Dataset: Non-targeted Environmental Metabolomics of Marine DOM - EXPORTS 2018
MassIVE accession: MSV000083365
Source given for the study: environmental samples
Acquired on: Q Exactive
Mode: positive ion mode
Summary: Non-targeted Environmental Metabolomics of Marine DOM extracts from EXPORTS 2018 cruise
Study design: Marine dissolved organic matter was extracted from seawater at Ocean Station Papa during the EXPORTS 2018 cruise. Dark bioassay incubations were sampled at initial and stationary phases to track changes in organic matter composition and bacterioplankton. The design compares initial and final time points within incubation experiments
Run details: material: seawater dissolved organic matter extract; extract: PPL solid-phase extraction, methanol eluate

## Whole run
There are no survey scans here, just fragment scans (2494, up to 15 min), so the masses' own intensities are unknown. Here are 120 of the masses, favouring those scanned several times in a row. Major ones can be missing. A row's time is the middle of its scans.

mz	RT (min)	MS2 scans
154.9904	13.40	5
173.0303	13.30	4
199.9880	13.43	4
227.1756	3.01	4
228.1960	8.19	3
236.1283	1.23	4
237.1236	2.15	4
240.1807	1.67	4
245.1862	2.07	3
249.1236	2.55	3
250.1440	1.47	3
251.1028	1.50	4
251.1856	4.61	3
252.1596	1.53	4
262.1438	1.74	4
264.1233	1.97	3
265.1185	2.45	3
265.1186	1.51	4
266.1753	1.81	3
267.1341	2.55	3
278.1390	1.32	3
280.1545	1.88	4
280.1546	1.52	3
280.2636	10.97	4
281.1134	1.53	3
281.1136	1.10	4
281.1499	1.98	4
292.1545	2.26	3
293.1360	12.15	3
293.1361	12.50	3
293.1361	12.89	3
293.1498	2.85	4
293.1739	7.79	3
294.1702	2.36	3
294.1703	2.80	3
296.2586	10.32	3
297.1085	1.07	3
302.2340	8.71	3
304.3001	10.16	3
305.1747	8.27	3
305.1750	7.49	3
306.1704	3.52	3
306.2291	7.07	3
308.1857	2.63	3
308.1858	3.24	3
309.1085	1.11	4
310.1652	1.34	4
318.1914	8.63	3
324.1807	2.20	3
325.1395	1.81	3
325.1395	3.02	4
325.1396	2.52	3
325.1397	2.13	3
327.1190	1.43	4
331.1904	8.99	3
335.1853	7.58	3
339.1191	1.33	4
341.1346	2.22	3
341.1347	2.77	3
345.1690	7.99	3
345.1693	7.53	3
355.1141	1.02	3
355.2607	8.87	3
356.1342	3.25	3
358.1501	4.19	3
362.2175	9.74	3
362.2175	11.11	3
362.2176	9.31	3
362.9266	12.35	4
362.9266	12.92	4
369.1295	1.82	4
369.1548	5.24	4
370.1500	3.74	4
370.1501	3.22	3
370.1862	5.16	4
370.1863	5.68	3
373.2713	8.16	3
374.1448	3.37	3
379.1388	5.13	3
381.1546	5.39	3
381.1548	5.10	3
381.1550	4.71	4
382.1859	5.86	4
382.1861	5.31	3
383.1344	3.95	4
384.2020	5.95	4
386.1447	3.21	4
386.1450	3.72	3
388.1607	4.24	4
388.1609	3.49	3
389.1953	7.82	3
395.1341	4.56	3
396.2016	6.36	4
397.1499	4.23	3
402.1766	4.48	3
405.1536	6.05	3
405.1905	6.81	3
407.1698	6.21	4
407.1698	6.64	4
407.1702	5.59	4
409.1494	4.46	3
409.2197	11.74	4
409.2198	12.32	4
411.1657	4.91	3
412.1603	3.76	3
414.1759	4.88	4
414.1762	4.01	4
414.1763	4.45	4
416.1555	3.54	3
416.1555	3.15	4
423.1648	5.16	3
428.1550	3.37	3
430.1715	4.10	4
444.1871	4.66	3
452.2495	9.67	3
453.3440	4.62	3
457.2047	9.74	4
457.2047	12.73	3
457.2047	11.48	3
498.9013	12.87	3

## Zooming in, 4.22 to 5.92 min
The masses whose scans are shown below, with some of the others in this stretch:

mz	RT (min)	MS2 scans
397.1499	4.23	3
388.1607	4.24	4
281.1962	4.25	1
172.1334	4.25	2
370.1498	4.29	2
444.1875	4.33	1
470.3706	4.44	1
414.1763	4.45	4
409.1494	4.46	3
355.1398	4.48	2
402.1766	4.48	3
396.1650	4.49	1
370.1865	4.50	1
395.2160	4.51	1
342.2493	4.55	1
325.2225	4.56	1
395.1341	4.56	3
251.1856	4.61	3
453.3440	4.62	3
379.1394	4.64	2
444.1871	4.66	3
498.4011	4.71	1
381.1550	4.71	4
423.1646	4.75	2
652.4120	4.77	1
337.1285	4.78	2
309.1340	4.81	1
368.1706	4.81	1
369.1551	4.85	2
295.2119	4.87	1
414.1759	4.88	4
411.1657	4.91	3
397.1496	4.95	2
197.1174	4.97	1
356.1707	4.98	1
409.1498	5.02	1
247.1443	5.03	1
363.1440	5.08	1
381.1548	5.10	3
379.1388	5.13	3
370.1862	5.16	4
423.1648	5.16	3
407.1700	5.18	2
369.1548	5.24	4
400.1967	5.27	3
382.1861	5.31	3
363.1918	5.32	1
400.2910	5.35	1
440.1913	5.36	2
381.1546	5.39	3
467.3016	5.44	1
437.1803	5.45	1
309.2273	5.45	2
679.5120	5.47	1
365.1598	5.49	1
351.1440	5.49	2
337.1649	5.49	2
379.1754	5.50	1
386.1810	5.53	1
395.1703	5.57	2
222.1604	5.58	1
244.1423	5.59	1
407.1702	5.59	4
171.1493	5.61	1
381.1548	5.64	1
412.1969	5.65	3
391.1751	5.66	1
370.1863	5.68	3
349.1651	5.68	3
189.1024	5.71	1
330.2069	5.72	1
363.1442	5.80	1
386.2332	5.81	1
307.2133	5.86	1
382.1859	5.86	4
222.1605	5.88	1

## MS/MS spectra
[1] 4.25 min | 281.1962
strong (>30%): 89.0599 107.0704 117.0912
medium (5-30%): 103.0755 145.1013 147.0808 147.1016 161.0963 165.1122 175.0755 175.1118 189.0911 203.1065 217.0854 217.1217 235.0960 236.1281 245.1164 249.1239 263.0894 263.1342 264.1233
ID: C13H29O6+; most likely C13H28O6 as [M+H]+. No structure assigned.
Peak formulas, by exact mass:
  89.0599 = C4H9O2+
  103.0755 = C5H11O2+
  107.0704 = C4H11O3+
  117.0912 = C6H13O2+
  145.1013 = C11H13+
  147.0808 = C10H11O+
  147.1016 = C7H15O3+
  165.1122 = C7H17O4+

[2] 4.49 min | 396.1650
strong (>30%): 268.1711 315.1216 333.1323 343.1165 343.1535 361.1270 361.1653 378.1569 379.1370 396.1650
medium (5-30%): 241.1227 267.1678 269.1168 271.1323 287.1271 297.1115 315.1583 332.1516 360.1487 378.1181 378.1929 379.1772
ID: C19H26NO8+; most likely C19H22O8 as [M+NH4]+. No structure assigned.

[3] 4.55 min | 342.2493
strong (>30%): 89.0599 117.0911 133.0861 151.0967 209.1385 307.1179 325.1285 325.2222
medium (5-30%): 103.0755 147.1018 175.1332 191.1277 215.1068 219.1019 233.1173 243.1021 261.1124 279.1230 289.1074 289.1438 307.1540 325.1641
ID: Tentative composition C15H36NO7+.
Peak formulas, by exact mass:
  89.0599 = C4H9O2+
  103.0755 = C5H11O2+
  117.0911 = C6H13O2+
  133.0861 = C6H13O3+
  147.1018 = C7H15O3+
  151.0967 = C6H15O4+
  175.1332 = C9H19O3+
  209.1385 = C9H21O5+
  325.2222 = C15H33O7+ loss of NH3

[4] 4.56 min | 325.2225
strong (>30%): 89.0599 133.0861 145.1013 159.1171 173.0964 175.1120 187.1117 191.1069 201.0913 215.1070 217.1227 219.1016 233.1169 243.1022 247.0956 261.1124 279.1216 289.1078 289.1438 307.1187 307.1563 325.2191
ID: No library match. No confident formula. By mass alone: 133.0861 C6H13O3+, 89.0599 C4H9O2+. Commonly read as 133.0861 (polyethylene glycol unit), 89.0599 (polyethylene glycol unit), though other structures fit.

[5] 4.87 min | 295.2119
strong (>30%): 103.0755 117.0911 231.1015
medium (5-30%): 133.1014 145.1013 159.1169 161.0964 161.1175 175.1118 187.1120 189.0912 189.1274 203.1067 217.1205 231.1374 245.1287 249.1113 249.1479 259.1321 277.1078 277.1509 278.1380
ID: C14H31O6+; most likely C14H30O6 as [M+H]+. No structure assigned.

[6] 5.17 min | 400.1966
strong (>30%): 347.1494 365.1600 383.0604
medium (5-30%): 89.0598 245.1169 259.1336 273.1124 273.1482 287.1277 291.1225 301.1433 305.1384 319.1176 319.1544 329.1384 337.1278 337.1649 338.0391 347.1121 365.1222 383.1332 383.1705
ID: C19H30NO8+; most likely C19H26O8 as [M+NH4]+. No structure assigned.
Peak formulas, by exact mass:
  89.0598 = C4H9O2+
  259.1336 = C16H19O3+
  273.1124 = C16H17O4+
  273.1482 = C17H21O3+
  287.1277 = C17H19O4+
  291.1225 = C16H19O5+
  301.1433 = C18H21O4+
  305.1384 = C17H21O5+
  319.1176 = C17H19O6+
  319.1544 = C18H23O5+
  329.1384 = C19H21O5+
  337.1278 = C17H21O7+
  337.1649 = C18H25O6+ loss of CH5NO2
  347.1494 = C19H23O6+ loss of 2 H2O + NH3
  365.1600 = C19H25O7+ loss of H2O + NH3
  383.1705 = C19H27O8+ loss of NH3

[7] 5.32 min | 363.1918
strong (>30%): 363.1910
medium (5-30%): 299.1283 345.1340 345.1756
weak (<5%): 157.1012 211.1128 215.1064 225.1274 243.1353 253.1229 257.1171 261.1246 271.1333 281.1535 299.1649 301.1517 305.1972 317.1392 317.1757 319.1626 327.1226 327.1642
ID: Probably not a sample metabolite as such: calcium adduct ion, CaC13H34NO6Na+.

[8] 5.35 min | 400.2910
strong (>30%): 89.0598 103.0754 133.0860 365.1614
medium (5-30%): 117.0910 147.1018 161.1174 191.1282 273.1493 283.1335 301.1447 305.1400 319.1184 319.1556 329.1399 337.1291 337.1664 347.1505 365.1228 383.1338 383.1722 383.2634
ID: C18H42NO8+; most likely C18H38O8 as [M+NH4]+. No structure assigned.
Peak formulas, by exact mass:
  89.0598 = C4H9O2+
  103.0754 = C5H11O2+
  117.0910 = C6H13O2+
  133.0860 = C6H13O3+
  147.1018 = C7H15O3+
  161.1174 = C8H17O3+
  191.1282 = C9H19O4+
  383.2634 = C18H39O8+ loss of NH3

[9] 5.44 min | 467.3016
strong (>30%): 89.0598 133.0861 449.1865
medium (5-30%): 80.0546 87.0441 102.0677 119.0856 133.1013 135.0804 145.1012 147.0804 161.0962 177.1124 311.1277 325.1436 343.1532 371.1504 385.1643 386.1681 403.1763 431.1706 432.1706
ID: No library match. No confident formula. By mass alone: 145.1012 C11H13+, 135.0804 C9H11O+, 133.1013 C10H13+, 133.0861 C6H13O3+, 119.0856 C9H11+, 89.0598 C4H9O2+, 87.0441 C4H7O2+. Commonly read as 133.0861 (polyethylene glycol unit), 89.0598 (polyethylene glycol unit), though other structures fit.

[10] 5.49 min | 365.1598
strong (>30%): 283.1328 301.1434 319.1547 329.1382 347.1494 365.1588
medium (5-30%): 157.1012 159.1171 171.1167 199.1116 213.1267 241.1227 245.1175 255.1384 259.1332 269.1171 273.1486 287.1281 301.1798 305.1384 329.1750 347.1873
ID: Composition C19H25O7+; not identified further.
Peak formulas, by exact mass:
  157.1012 = C12H13+
  159.1171 = C12H15+
  171.1167 = C13H15+
  199.1116 = C14H15O+
  213.1267 = C15H17O+
  241.1227 = C16H17O2+
  245.1175 = C15H17O3+
  255.1384 = C17H19O2+
  259.1332 = C16H19O3+
  269.1171 = C17H17O3+
  273.1486 = C17H21O3+ loss of C2H4O4
  283.1328 = C18H19O3+
  287.1281 = C17H19O4+ loss of C2H6O3
  301.1434 = C18H21O4+ loss of CH2O2 + H2O
  305.1384 = C17H21O5+ loss of C2H4O2
  319.1547 = C18H23O5+ loss of CH2O2
  329.1382 = C19H21O5+ loss of 2 H2O
  347.1494 = C19H23O6+ loss of H2O
  365.1588 = precursor

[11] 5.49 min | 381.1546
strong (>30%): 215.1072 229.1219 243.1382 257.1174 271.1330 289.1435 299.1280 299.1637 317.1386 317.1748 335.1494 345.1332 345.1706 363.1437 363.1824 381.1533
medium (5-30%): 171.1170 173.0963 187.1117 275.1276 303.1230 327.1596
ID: Composition C19H25O8+; not identified further.
Peak formulas, by exact mass:
  171.1170 = C13H15+
  173.0963 = C12H13O+
  187.1117 = C13H15O+
  215.1072 = C14H15O2+
  229.1219 = C15H17O2+
  243.1382 = C16H19O2+
  257.1174 = C16H17O3+
  271.1330 = C17H19O3+
  275.1276 = C16H19O4+
  289.1435 = C17H21O4+ loss of C2H4O4
  299.1280 = C18H19O4+
  303.1230 = C17H19O5+ loss of C2H6O3
  317.1386 = C18H21O5+ loss of CH2O2 + H2O
  335.1494 = C18H23O6+ loss of CH2O2
  345.1332 = C19H21O6+ loss of 2 H2O
  363.1437 = C19H23O7+ loss of H2O
  381.1533 = precursor

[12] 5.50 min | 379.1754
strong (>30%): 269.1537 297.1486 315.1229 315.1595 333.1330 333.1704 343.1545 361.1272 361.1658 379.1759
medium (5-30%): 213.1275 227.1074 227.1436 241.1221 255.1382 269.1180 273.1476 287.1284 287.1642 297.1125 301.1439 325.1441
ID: C20H27O7+; most likely C20H26O7 as [M+H]+. No structure assigned.
Peak formulas, by exact mass:
  213.1275 = C15H17O+
  227.1074 = C15H15O2+
  227.1436 = C16H19O+
  241.1221 = C16H17O2+
  255.1382 = C17H19O2+
  269.1180 = C17H17O3+
  269.1537 = C18H21O2+
  287.1284 = C17H19O4+ loss of C3H8O3
  287.1642 = C18H23O3+ loss of C2H4O4
  297.1125 = C18H17O4+
  297.1486 = C19H21O3+
  301.1439 = C18H21O4+ loss of C2H6O3
  315.1229 = C18H19O5+
  315.1595 = C19H23O4+ loss of CH2O2 + H2O
  325.1441 = C20H21O4+ loss of 3 H2O
  333.1330 = C18H21O6+ loss of C2H6O
  333.1704 = C19H25O5+ loss of CH2O2
  343.1545 = C20H23O5+ loss of 2 H2O
  361.1658 = C20H25O6+ loss of H2O
  379.1759 = precursor

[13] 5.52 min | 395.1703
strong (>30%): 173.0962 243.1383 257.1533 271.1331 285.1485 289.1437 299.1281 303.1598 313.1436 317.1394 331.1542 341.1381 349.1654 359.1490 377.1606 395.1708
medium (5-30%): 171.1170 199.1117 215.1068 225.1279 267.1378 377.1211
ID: Composition C20H27O8+; not identified further. Likely class: Prenol lipids.
Peak formulas, by exact mass:
  171.1170 = C13H15+
  173.0962 = C12H13O+
  199.1117 = C14H15O+
  215.1068 = C14H15O2+
  225.1279 = C16H17O+
  243.1383 = C16H19O2+
  257.1533 = C17H21O2+
  267.1378 = C18H19O2+
  271.1331 = C17H19O3+
  285.1485 = C18H21O3+
  289.1437 = C17H21O4+
  299.1281 = C18H19O4+
  303.1598 = C18H23O4+ loss of C2H4O4
  313.1436 = C19H21O4+
  317.1394 = C18H21O5+ loss of C2H6O3
  331.1542 = C19H23O5+ loss of CH2O2 + H2O
  341.1381 = C20H21O5+ loss of 3 H2O
  349.1654 = C19H25O6+ loss of CH2O2
  359.1490 = C20H23O6+ loss of 2 H2O
  377.1606 = C20H25O7+ loss of H2O
  395.1708 = precursor

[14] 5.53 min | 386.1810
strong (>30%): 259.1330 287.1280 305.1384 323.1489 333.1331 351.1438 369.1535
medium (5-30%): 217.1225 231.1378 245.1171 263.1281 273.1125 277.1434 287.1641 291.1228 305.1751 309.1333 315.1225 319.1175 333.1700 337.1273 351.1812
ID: C18H28NO8+; most likely C18H24O8 as [M+NH4]+. No structure assigned.
Peak formulas, by exact mass:
  217.1225 = C14H17O2+
  231.1378 = C15H19O2+
  245.1171 = C15H17O3+
  259.1330 = C16H19O3+
  263.1281 = C15H19O4+
  273.1125 = C16H17O4+
  277.1434 = C16H21O4+
  287.1280 = C17H19O4+
  291.1228 = C16H19O5+
  305.1384 = C17H21O5+
  309.1333 = C16H21O6+ loss of C2H7NO2
  315.1225 = C18H19O5+
  319.1175 = C17H19O6+
  323.1489 = C17H23O6+ loss of CH5NO2
  333.1331 = C18H21O6+ loss of 2 H2O + NH3
  351.1438 = C18H23O7+ loss of H2O + NH3

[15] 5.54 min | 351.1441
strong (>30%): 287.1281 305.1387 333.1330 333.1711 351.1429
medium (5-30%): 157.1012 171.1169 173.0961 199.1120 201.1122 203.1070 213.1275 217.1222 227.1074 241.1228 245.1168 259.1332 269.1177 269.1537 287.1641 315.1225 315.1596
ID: Composition C18H23O7+; not identified further.
Peak formulas, by exact mass:
  157.1012 = C12H13+
  171.1169 = C13H15+
  173.0961 = C12H13O+
  199.1120 = C14H15O+
  201.1122 = C10H17O4+
  203.1070 = C13H15O2+
  213.1275 = C15H17O+
  217.1222 = C14H17O2+
  227.1074 = C15H15O2+
  241.1228 = C16H17O2+
  245.1168 = C15H17O3+
  259.1332 = C16H19O3+ loss of C2H4O4
  269.1177 = C17H17O3+
  287.1281 = C17H19O4+ loss of CH2O2 + H2O
  305.1387 = C17H21O5+ loss of CH2O2
  315.1225 = C18H19O5+ loss of 2 H2O
  333.1330 = C18H21O6+ loss of H2O
  351.1429 = precursor

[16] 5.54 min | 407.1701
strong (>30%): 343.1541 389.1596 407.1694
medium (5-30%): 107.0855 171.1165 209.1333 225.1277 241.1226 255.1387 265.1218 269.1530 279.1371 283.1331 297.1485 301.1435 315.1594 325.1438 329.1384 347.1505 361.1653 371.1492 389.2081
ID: Composition C21H27O8+; not identified further.
Peak formulas, by exact mass:
  107.0855 = C8H11+
  171.1165 = C13H15+
  209.1333 = C16H17+
  225.1277 = C16H17O+
  241.1226 = C16H17O2+
  255.1387 = C17H19O2+
  265.1218 = C18H17O2+
  269.1530 = C18H21O2+
  283.1331 = C18H19O3+
  297.1485 = C19H21O3+
  301.1435 = C18H21O4+
  315.1594 = C19H23O4+ loss of C2H4O4
  325.1438 = C20H21O4+
  329.1384 = C19H21O5+ loss of C2H6O3
  343.1541 = C20H23O5+ loss of CH2O2 + H2O
  361.1653 = C20H25O6+ loss of CH2O2
  371.1492 = C21H23O6+ loss of 2 H2O
  389.1596 = C21H25O7+ loss of H2O
  407.1694 = precursor

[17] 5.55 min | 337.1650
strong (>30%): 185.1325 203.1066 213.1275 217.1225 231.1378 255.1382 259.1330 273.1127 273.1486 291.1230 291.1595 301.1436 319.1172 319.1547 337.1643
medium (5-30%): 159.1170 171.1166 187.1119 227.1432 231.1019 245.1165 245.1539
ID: Composition C18H25O6+; not identified further.
Peak formulas, by exact mass:
  159.1170 = C12H15+
  171.1166 = C13H15+
  185.1325 = C14H17+
  187.1119 = C13H15O+
  203.1066 = C13H15O2+
  213.1275 = C15H17O+
  217.1225 = C14H17O2+
  227.1432 = C16H19O+
  231.1019 = C14H15O3+
  231.1378 = C15H19O2+
  245.1539 = C16H21O2+ loss of C2H4O4
  255.1382 = C17H19O2+
  259.1330 = C16H19O3+ loss of C2H6O3
  273.1127 = C16H17O4+
  273.1486 = C17H21O3+ loss of CH2O2 + H2O
  291.1230 = C16H19O5+ loss of C2H6O
  291.1595 = C17H23O4+ loss of CH2O2
  301.1436 = C18H21O4+ loss of 2 H2O
  319.1547 = C18H23O5+ loss of H2O
  337.1643 = precursor

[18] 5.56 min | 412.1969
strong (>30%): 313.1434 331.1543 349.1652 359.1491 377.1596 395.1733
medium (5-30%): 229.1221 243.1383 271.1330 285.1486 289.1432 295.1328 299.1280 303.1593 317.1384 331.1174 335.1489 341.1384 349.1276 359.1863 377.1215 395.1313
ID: C20H30NO8+; most likely C20H26O8 as [M+NH4]+. No structure assigned.
Peak formulas, by exact mass:
  229.1221 = C15H17O2+
  243.1383 = C16H19O2+
  271.1330 = C17H19O3+
  285.1486 = C18H21O3+
  289.1432 = C17H21O4+
  295.1328 = C19H19O3+
  299.1280 = C18H19O4+
  303.1593 = C18H23O4+
  313.1434 = C19H21O4+
  317.1384 = C18H21O5+
  331.1174 = C18H19O6+
  331.1543 = C19H23O5+
  335.1489 = C18H23O6+ loss of C2H7NO2
  341.1384 = C20H21O5+
  349.1276 = C18H21O7+
  349.1652 = C19H25O6+ loss of CH5NO2
  359.1491 = C20H23O6+ loss of 2 H2O + NH3
  377.1596 = C20H25O7+ loss of H2O + NH3

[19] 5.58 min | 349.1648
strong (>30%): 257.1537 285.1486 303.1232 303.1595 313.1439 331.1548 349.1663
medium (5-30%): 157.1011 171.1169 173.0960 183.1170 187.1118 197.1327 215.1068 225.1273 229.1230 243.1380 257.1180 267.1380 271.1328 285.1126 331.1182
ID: Composition C19H25O6+; not identified further.
Peak formulas, by exact mass:
  157.1011 = C12H13+
  171.1169 = C13H15+
  173.0960 = C12H13O+
  183.1170 = C14H15+
  187.1118 = C13H15O+
  197.1327 = C15H17+
  215.1068 = C14H15O2+
  225.1273 = C16H17O+
  229.1230 = C15H17O2+
  243.1380 = C16H19O2+
  257.1180 = C16H17O3+ loss of C3H8O3
  257.1537 = C17H21O2+ loss of C2H4O4
  267.1380 = C18H19O2+
  271.1328 = C17H19O3+ loss of C2H6O3
  285.1126 = C17H17O4+
  285.1486 = C18H21O3+ loss of CH2O2 + H2O
  303.1232 = C17H19O5+ loss of C2H6O
  303.1595 = C18H23O4+ loss of CH2O2
  313.1439 = C19H21O4+ loss of 2 H2O
  331.1548 = C19H23O5+ loss of H2O
  349.1663 = precursor

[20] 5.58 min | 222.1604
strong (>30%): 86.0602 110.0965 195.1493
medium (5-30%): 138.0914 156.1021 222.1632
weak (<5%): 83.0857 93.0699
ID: C12H20N3O+; most likely C12H19N3O as [M+H]+. No structure assigned.
Peak formulas, by exact mass:
  83.0857 = C6H11+
  86.0602 = C4H8NO+
  93.0699 = C7H9+
  110.0965 = C7H12N+
  138.0914 = C8H12NO+ loss of C4H8N2
  195.1493 = C11H19N2O+ loss of HCN

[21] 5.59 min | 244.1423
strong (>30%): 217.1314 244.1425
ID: Appears at about the same time as scan 20, and the two masses fit one molecule, C12H19N3O, as [M+H]+ there and [M+Na]+ here. The ion is then C12H19N3NaO+.
Peak formulas, by exact mass:
  217.1314 = C11H18N2NaO+ loss of HCN
  244.1425 = precursor

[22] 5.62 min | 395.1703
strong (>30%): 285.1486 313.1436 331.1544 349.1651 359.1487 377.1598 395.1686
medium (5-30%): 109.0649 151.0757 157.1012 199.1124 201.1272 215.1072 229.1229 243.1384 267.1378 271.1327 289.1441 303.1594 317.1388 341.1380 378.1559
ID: Composition C20H27O8+; not identified further. Likely class: Prenol lipids.
Peak formulas, by exact mass:
  109.0649 = C7H9O+
  151.0757 = C9H11O2+
  157.1012 = C12H13+
  199.1124 = C14H15O+
  201.1272 = C14H17O+
  215.1072 = C14H15O2+
  229.1229 = C15H17O2+
  243.1384 = C16H19O2+
  267.1378 = C18H19O2+
  271.1327 = C17H19O3+
  285.1486 = C18H21O3+
  289.1441 = C17H21O4+
  303.1594 = C18H23O4+ loss of C2H4O4
  313.1436 = C19H21O4+
  317.1388 = C18H21O5+ loss of C2H6O3
  331.1544 = C19H23O5+ loss of CH2O2 + H2O
  341.1380 = C20H21O5+ loss of 3 H2O
  349.1651 = C19H25O6+ loss of CH2O2
  359.1487 = C20H23O6+ loss of 2 H2O
  377.1598 = C20H25O7+ loss of H2O
  395.1686 = precursor

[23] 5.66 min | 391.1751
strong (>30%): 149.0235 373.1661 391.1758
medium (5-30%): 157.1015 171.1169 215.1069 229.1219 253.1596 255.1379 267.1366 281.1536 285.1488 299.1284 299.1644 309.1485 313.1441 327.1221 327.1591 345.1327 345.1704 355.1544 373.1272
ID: C21H27O7+; most likely C21H26O7 as [M+H]+. No structure assigned.
Peak formulas, by exact mass:
  149.0235 = C8H5O3+
  157.1015 = C12H13+
  171.1169 = C13H15+
  215.1069 = C14H15O2+
  229.1219 = C15H17O2+
  253.1596 = C18H21O+
  255.1379 = C17H19O2+
  281.1536 = C19H21O2+
  285.1488 = C18H21O3+
  299.1284 = C18H19O4+ loss of C3H8O3
  299.1644 = C19H23O3+ loss of C2H4O4
  309.1485 = C20H21O3+
  313.1441 = C19H21O4+ loss of C2H6O3
  327.1221 = C19H19O5+
  327.1591 = C20H23O4+ loss of CH2O2 + H2O
  345.1327 = C19H21O6+ loss of C2H6O
  345.1704 = C20H25O5+ loss of CH2O2
  355.1544 = C21H23O5+ loss of 2 H2O
  391.1758 = precursor
Chance of each structure for C21H26O7 [M+H]+:
  Salvinorin B, COC(=O)C1CC(O)C(=O)C2C1(C)CCC1C(=O)OC(c3ccoc3)CC12C (0.24)
  C=C1CC23CC1(O)CCC2C12C=COC(O1)C(C)(C(=O)OC)C2C3C(=O)OC (0.10)
  CCOC(=O)C1CC(O)CC2C1C1CC3(OC(c4ccoc4)CC23C)C(=O)O1 (0.06)
  something else (0.60)

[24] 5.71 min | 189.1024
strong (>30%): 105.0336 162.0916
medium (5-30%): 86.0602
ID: C11H13N2O+; most likely C11H12N2O as [M+H]+. No structure assigned. Likely class: Benzene and substituted derivatives.
Peak formulas, by exact mass:
  86.0602 = C4H8NO+
  105.0336 = C7H5O+ loss of C4H8N2
  162.0916 = C10H12NO+ loss of HCN
Chance of each structure for C11H12N2O [M+H]+:
  N-(2-cyanopropan-2-yl)benzamide, CC(C)(C#N)NC(=O)c1ccccc1 (0.24)
  something else (0.76)

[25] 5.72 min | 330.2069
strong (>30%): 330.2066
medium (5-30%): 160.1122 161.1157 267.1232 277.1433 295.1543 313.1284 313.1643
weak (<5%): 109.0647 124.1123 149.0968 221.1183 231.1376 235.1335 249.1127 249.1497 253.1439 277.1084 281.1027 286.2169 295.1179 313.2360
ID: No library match. No confident formula. Mass differences fit CO2 to 286.2169. By mass alone: 160.1122 C11H14N+, 124.1123 C8H14N+, 109.0647 C7H9O+.

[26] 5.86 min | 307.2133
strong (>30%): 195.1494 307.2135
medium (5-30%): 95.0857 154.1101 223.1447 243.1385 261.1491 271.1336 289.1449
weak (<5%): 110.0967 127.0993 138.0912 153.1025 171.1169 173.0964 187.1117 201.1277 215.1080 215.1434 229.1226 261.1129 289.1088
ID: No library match. No confident formula. By mass alone: 171.1169 C13H15+, 153.1025 C8H13N2O+, 138.0912 C8H12NO+, 110.0967 C7H12N+, 95.0857 C7H11+.

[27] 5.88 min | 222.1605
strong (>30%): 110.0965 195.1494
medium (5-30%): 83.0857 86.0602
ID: C12H20N3O+; most likely C12H19N3O as [M+H]+. No structure assigned.
Peak formulas, by exact mass:
  83.0857 = C6H11+
  86.0602 = C4H8NO+
  110.0965 = C7H12N+
  195.1494 = C11H19N2O+ loss of HCN

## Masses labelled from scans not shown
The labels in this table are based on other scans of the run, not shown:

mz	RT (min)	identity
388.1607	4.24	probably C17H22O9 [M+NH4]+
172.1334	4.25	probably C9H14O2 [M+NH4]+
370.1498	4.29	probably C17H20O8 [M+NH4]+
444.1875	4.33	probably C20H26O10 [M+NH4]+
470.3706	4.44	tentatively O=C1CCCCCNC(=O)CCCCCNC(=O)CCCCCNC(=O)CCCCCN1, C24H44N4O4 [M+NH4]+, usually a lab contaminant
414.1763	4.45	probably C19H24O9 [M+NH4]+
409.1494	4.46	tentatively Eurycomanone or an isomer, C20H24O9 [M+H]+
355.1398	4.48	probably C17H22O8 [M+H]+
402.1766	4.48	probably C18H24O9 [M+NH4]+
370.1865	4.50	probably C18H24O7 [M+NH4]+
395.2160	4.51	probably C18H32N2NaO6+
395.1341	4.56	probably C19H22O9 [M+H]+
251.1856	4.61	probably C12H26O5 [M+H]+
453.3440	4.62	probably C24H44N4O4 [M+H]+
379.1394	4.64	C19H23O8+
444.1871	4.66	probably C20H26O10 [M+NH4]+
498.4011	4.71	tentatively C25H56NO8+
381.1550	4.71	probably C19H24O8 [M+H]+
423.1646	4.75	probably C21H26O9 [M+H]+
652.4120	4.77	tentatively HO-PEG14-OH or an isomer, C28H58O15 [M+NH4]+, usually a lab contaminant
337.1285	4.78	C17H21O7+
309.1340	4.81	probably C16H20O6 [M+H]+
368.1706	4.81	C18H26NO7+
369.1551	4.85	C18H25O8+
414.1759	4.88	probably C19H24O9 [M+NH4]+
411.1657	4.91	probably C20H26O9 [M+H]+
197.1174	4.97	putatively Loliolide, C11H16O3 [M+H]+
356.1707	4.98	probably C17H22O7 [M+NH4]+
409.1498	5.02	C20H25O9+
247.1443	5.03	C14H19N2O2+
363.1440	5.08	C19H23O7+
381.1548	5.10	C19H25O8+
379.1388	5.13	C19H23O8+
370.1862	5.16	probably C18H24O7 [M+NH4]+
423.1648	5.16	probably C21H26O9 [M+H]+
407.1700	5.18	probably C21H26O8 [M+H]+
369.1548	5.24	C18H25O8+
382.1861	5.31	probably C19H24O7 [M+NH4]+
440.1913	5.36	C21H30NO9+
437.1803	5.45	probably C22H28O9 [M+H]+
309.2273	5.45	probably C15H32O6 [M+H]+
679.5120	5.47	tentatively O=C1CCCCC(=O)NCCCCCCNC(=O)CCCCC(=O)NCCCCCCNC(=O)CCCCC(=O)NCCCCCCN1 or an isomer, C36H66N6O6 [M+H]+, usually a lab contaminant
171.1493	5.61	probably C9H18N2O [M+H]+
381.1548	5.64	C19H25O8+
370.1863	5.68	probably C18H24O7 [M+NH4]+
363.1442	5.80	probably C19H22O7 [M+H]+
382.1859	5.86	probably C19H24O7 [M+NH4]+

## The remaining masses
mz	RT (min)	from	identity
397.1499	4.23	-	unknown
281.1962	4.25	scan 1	probably C13H28O6 [M+H]+
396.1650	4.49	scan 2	probably C19H22O8 [M+NH4]+
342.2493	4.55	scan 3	tentatively C15H36NO7+
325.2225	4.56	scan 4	unknown
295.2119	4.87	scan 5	probably C14H30O6 [M+H]+
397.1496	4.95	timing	probably [M+H]+ of the molecule that gives 414.1759 (C19H24O9)
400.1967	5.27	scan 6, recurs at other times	probably C19H26O8 [M+NH4]+ (perhaps background, or a peak's tail)
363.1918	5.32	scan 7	probably a calcium adduct ion
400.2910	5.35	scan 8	probably C18H38O8 [M+NH4]+
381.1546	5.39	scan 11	C19H25O8+
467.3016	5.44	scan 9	unknown
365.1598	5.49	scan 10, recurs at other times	C19H25O7+ (perhaps background, or a peak's tail)
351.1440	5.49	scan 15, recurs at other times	C18H23O7+ (perhaps background, or a peak's tail)
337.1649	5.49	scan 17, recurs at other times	C18H25O6+ (perhaps background, or a peak's tail)
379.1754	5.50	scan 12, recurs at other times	probably C20H26O7 [M+H]+ (perhaps background, or a peak's tail)
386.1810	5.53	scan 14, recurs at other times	probably C18H24O8 [M+NH4]+ (perhaps background, or a peak's tail)
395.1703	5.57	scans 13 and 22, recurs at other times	C20H27O8+ (perhaps background, or a peak's tail)
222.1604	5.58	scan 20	probably C12H19N3O [M+H]+
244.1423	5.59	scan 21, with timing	probably [M+Na]+ of the molecule that gives 222.1604 (C12H19N3O)
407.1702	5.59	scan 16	C21H27O8+
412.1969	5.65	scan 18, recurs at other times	probably C20H26O8 [M+NH4]+ (perhaps background, or a peak's tail)
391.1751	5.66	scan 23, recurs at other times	probably C21H26O7 [M+H]+ (perhaps background, or a peak's tail)
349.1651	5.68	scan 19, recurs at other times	C19H25O6+ (perhaps background, or a peak's tail)
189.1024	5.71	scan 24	probably C11H12N2O [M+H]+
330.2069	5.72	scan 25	unknown
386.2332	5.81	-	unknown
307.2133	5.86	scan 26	unknown
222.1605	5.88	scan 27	probably C12H19N3O [M+H]+

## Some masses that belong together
- At 4.88 min, 2 masses probably come from one molecule, C19H24O9: 414.1759 [M+NH4]+ and 397.1496 [M+H]+.
- At 5.58 min, 2 masses probably come from one molecule, C12H19N3O: 222.1604 [M+H]+ and 244.1423 [M+Na]+.